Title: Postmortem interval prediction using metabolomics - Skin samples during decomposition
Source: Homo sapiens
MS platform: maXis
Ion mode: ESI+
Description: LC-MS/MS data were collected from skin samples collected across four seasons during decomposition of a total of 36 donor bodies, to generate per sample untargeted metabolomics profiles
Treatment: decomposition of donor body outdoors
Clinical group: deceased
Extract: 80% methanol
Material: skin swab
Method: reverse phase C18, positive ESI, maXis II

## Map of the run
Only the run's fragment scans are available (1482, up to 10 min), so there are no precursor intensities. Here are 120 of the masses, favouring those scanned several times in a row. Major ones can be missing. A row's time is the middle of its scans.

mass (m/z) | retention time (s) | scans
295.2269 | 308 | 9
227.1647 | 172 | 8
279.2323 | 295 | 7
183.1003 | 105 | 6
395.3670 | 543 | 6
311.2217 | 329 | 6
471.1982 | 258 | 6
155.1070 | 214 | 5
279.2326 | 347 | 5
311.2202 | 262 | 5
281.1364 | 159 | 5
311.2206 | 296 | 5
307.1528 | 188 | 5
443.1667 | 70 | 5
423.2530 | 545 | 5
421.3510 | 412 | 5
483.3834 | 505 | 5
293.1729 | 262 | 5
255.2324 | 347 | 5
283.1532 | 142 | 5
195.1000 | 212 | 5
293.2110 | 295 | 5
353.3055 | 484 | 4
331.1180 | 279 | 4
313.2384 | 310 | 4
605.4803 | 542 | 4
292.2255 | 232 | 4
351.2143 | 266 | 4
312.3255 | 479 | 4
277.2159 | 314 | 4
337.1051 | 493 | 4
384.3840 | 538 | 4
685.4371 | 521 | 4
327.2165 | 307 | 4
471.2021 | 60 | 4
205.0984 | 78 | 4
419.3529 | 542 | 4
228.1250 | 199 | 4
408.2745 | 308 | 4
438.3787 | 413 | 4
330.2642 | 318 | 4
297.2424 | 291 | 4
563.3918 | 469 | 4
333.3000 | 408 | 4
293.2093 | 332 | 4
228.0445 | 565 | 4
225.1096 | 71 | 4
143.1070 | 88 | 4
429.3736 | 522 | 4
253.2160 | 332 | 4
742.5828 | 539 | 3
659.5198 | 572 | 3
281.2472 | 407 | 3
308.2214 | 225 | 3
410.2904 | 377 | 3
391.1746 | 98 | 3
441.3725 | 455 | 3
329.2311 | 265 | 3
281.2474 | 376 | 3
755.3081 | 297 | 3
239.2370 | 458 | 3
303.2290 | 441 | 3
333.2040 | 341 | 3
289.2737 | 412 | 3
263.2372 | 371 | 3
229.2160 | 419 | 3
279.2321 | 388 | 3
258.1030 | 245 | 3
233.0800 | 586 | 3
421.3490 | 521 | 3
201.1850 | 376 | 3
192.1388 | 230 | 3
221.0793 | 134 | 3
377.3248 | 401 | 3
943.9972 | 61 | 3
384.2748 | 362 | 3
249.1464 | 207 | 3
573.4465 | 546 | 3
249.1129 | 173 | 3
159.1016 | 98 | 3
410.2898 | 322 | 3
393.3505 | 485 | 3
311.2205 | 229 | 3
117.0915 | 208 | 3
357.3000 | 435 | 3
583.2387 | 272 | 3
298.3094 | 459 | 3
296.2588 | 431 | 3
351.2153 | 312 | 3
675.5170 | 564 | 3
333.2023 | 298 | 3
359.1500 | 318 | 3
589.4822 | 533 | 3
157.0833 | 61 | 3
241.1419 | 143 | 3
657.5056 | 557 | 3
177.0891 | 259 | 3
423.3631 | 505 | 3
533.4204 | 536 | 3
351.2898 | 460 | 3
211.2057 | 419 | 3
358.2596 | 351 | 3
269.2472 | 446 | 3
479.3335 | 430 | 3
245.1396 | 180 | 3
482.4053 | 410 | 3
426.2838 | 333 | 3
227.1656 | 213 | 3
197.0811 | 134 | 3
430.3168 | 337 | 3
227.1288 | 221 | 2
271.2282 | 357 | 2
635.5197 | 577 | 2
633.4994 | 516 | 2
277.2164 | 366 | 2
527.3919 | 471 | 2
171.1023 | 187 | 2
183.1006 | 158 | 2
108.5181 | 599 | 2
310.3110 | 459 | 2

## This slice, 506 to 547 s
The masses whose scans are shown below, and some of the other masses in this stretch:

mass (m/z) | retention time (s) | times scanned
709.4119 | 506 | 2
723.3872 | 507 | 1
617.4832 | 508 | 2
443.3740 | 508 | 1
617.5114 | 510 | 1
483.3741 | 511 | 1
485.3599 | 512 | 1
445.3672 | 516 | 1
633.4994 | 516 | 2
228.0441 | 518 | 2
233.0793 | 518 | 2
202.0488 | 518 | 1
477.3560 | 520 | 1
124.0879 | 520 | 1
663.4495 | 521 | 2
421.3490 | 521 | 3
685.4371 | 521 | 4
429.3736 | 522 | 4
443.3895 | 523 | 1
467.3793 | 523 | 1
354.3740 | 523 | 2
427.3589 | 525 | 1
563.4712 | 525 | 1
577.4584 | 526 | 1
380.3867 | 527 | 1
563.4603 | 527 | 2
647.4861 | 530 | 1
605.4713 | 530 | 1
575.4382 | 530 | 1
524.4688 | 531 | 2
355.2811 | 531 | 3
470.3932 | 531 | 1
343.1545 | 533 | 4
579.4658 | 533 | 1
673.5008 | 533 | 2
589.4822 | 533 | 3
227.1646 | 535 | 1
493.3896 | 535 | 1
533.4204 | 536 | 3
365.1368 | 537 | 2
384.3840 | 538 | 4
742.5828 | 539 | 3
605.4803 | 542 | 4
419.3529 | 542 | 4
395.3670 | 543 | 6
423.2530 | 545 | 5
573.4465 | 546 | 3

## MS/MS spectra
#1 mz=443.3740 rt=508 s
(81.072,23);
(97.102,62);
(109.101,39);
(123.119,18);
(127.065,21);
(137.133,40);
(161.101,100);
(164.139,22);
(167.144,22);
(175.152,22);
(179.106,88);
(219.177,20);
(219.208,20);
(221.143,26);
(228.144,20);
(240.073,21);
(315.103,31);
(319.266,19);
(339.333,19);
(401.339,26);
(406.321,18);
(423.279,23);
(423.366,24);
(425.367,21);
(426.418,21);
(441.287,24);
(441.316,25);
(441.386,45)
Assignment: Neutral losses: H2O to 425.367, HF to 423.366. By mass alone: 123.119 C9H15+, 97.102 C7H13+.

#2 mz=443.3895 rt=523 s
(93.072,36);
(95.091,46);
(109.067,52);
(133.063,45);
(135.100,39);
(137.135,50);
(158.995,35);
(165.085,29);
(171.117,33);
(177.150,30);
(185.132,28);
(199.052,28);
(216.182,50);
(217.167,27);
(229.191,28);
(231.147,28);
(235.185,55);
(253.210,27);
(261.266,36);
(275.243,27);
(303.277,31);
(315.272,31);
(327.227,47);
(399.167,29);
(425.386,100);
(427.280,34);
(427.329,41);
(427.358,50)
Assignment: Best ion formula, uncertain: C30H51O2+. A better scan would help confirm this. Some main peaks are unassigned, so the spectrum may be mixed.

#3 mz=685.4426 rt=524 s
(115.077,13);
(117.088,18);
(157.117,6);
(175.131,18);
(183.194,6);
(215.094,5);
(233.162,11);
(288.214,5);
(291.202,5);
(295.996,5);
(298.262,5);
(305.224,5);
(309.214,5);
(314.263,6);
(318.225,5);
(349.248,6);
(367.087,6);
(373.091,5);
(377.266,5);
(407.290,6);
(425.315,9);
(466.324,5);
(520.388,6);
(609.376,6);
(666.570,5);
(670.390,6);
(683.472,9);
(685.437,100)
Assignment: By mass alone: 115.077 C6H11O2+.

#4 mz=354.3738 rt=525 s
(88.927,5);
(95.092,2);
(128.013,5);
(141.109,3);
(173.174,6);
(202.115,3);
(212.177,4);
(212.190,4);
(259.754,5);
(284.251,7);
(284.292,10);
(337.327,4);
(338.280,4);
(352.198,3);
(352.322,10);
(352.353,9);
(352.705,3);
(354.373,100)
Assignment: Best ion formula, uncertain: C23H48NO+. A better scan would help confirm this.

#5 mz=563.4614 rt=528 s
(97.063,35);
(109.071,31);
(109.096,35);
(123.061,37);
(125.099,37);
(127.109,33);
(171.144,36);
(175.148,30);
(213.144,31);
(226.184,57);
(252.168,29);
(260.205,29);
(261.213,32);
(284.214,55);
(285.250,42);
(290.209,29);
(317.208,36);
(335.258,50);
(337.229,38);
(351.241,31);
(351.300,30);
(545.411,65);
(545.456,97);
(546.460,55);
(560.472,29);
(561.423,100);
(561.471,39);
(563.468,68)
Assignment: Neutral losses: H2O to 545.456.

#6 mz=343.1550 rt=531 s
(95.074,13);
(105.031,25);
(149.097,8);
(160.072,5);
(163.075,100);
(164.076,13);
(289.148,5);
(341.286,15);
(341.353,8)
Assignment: Tentatively Di(propylene glycol) dibenzoate, CC(COCC(C)OC(=O)c1ccccc1)OC(=O)c1ccccc1 (C20H22O5, [M+H]+). Estimated probability 0.57. Likely class: Benzene and substituted derivatives. A better scan would help confirm this.
Chance of each structure for C20H22O5 [M+H]+: Di(propylene glycol) dibenzoate, CC(COCC(C)OC(=O)c1ccccc1)OC(=O)c1ccccc1: 57% | 2-(2-benzoyloxypropoxy)propyl benzoate, CC(COC(=O)c1ccccc1)OCC(C)OC(=O)c1ccccc1: 10% | 3-(3-benzoyloxypropoxy)propyl benzoate, O=C(OCCCOCCCOC(=O)c1ccccc1)c1ccccc1: 9% | 2-(1-benzoyloxypropan-2-yloxy)propyl benzoate, CC(COC(=O)c1ccccc1)OC(C)COC(=O)c1ccccc1: 8% | other: 16%
Peaks: m/z 163.075 C10H11O2+ | m/z 149.097 C10H13O+

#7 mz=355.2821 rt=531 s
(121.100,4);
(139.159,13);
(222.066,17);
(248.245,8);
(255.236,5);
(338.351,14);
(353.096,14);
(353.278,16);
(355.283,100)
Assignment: Best ion formula, uncertain: C21H39O4+. A better scan would help confirm this.

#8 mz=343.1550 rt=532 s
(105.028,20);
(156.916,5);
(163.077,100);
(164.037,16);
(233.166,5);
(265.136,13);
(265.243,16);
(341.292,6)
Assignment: Likely Di(propylene glycol) dibenzoate, CC(COCC(C)OC(=O)c1ccccc1)OC(=O)c1ccccc1 (C20H22O5, [M+H]+). A better scan would help confirm this. Estimated probability 0.76.
Chance of each structure for C20H22O5 [M+H]+: Di(propylene glycol) dibenzoate, CC(COCC(C)OC(=O)c1ccccc1)OC(=O)c1ccccc1: 76% | 2-(2-benzoyloxypropoxy)propyl benzoate, CC(COC(=O)c1ccccc1)OCC(C)OC(=O)c1ccccc1: 4% | other: 20%
Peaks: m/z 163.077 C10H11O2+ from *CC(C)OC(=O)c1ccccc1

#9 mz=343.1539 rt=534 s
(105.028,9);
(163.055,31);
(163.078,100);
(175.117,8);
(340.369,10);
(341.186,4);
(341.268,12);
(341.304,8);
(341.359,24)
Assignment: Ion formula C20H23O5+; adduct and structure open. A better scan would help confirm this. Some main peaks are unassigned, so the spectrum may be mixed.

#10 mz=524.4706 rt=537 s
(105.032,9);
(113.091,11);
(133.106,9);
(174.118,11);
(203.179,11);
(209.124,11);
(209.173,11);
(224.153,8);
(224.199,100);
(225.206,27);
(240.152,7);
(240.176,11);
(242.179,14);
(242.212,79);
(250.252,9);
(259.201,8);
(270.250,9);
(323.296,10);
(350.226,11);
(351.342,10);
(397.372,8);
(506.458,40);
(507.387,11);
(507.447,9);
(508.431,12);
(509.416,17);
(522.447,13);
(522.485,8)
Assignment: Best ion formula, uncertain: C32H62NO4+. A better scan would help confirm this. Estimated probability 0.85.
Peaks: m/z 508.431 C31H58NO4+ loss of CH4 | m/z 506.458 C32H60NO3+ loss of H2O | m/z 397.372 C25H49O3+ | m/z 323.296 C21H39O2+ | m/z 250.252 C17H32N+ | m/z 242.212 C14H28NO2+ | m/z 240.176 C17H22N+ | m/z 224.199 C14H26NO+ | m/z 203.179 C15H23+

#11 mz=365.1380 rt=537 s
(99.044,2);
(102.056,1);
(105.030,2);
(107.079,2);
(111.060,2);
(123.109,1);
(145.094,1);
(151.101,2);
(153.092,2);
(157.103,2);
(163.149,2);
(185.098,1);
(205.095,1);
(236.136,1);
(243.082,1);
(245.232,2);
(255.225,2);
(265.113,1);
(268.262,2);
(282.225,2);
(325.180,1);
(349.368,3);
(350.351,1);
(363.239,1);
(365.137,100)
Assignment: Best ion formula, uncertain: C20H22NaO5+. This ion alone may not settle the call.

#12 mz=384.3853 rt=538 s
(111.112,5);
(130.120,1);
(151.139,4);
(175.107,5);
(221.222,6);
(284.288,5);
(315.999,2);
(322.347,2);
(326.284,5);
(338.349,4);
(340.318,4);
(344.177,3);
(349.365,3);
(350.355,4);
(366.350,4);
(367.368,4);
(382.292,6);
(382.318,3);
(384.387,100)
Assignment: Best ion formula, uncertain: C24H50NO2+. A better scan would help confirm this.

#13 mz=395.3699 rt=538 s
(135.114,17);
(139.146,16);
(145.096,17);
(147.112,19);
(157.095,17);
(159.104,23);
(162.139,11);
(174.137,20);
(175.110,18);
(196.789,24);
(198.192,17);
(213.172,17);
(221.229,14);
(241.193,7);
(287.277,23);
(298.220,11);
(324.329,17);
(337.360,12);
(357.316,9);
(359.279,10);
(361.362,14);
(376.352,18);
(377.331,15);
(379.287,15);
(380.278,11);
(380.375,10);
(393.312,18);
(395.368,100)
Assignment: By mass alone: 145.096 C6H13N2O2+.

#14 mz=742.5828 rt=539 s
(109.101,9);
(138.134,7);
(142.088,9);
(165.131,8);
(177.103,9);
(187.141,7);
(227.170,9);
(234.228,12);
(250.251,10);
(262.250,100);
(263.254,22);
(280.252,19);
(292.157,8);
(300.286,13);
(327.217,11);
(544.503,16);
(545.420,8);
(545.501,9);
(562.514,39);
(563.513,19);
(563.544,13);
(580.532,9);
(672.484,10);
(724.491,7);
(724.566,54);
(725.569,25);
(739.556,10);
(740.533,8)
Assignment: Ion formula C42H80NO9+; adduct and structure open.

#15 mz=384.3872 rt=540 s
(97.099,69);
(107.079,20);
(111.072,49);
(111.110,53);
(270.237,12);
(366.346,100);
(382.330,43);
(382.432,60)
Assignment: Best ion formula, uncertain: C24H50NO2+. A better scan would help confirm this.

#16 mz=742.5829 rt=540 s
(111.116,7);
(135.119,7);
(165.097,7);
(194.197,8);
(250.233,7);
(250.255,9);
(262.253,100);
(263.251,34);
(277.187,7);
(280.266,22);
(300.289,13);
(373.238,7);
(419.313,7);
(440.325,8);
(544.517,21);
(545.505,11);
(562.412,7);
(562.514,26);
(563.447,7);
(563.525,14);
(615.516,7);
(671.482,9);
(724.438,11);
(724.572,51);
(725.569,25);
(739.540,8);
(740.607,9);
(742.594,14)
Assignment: Ion C42H80NO9+, likely [M+H]+ of C42H79NO9; structure open. Estimated probability 0.84. Likely class: Sphingolipids.
Peaks: m/z 724.572 C42H78NO8+ loss of H2O | m/z 615.516 C36H71O7+ | m/z 563.447 C31H63O8+ | m/z 545.505 C40H65+ | m/z 440.325 C21H46NO8+ | m/z 373.238 C23H33O4+ | m/z 300.289 C18H38NO2+ | m/z 280.266 C18H34NO+ | m/z 262.253 C18H32N+ | m/z 250.255 C17H32N+ | m/z 111.116 C8H15+

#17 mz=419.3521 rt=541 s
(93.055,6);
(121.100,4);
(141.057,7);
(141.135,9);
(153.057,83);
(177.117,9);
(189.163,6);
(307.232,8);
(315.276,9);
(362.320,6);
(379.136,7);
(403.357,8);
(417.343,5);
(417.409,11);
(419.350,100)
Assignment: Best ion formula, uncertain: C27H47O3+. A better scan would help confirm this.

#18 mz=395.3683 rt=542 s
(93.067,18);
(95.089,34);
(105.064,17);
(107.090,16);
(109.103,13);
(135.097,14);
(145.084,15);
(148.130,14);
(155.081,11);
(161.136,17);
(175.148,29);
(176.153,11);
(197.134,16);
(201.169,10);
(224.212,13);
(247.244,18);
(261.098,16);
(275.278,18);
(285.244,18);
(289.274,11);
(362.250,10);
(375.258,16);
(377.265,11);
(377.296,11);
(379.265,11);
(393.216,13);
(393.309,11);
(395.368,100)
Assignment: Best ion formula, uncertain: C29H47+. A better scan would help confirm this. Some main peaks are unassigned, so the spectrum may be mixed.

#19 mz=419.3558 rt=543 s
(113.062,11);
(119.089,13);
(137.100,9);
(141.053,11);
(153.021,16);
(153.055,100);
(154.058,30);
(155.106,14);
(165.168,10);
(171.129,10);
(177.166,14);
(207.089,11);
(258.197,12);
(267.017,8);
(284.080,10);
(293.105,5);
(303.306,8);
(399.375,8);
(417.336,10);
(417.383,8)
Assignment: Best ion formula, uncertain: C27H47O3+. A better scan would help confirm this. Estimated probability 0.76.
Peaks: m/z 303.306 C22H39+ | m/z 155.106 C9H15O2+ | m/z 153.055 C8H9O3+

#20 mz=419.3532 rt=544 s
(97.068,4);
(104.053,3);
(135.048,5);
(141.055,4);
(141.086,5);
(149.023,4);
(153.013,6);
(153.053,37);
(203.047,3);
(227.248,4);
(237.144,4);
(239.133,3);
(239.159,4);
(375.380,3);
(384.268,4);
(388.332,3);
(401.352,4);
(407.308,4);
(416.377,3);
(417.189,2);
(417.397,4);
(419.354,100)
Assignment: Best ion formula, uncertain: C27H47O3+. A better scan would help confirm this.

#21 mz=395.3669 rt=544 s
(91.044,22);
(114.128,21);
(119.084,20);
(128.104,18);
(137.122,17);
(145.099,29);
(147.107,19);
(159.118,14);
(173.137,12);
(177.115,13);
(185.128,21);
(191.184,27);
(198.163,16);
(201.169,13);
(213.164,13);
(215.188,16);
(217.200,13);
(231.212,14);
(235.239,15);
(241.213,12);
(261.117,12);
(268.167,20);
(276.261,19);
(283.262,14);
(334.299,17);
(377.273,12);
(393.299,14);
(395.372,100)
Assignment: Best ion formula, uncertain: C29H47+. A better scan would help confirm this. Some main peaks are unassigned, so the spectrum may be mixed.

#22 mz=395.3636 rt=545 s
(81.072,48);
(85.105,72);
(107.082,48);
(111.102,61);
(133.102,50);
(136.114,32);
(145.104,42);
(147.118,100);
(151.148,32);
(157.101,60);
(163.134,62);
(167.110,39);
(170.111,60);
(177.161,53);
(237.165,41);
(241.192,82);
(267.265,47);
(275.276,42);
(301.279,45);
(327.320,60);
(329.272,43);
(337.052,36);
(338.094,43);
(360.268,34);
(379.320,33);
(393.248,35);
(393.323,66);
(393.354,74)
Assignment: Best ion formula, uncertain: C29H47+. A better scan would help confirm this.

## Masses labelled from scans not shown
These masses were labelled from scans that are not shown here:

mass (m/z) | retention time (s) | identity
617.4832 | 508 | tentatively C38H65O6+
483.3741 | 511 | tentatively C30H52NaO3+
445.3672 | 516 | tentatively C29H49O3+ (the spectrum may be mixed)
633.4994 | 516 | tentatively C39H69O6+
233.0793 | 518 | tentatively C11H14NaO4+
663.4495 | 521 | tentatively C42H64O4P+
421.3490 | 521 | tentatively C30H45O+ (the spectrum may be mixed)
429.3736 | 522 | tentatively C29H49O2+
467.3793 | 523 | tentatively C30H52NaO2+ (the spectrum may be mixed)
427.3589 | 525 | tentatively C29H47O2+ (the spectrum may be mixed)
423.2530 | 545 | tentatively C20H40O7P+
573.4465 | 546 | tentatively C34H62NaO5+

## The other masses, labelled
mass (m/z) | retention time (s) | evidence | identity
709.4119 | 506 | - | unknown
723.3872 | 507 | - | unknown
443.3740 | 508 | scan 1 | unknown
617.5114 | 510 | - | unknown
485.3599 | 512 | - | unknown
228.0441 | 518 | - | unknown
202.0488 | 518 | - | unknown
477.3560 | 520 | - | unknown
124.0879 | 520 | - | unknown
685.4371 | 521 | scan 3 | unknown
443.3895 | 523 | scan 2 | tentatively C30H51O2+ (the spectrum may be mixed)
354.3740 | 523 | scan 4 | tentatively C23H48NO+
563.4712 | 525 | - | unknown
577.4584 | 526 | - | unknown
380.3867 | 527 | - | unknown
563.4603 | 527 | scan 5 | unknown
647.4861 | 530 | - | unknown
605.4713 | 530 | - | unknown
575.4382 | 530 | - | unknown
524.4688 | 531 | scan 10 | tentatively C32H62NO4+
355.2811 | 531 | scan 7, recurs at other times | tentatively C21H39O4+ (perhaps background, or a peak's tail)
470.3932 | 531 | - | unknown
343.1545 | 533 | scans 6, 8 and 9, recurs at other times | likely Di(propylene glycol) dibenzoate, C20H22O5 [M+H]+, usually a lab contaminant (perhaps background, or a peak's tail)
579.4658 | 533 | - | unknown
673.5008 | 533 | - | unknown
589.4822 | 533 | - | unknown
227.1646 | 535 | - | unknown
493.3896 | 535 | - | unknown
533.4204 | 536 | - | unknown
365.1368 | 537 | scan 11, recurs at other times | tentatively C20H22NaO5+ (perhaps background, or a peak's tail)
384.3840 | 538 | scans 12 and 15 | tentatively C24H50NO2+
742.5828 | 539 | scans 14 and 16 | probably C42H79NO9 [M+H]+
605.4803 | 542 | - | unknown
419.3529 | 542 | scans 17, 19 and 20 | tentatively C27H47O3+
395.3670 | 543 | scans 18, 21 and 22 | tentatively C29H47+ (the spectrum may be mixed)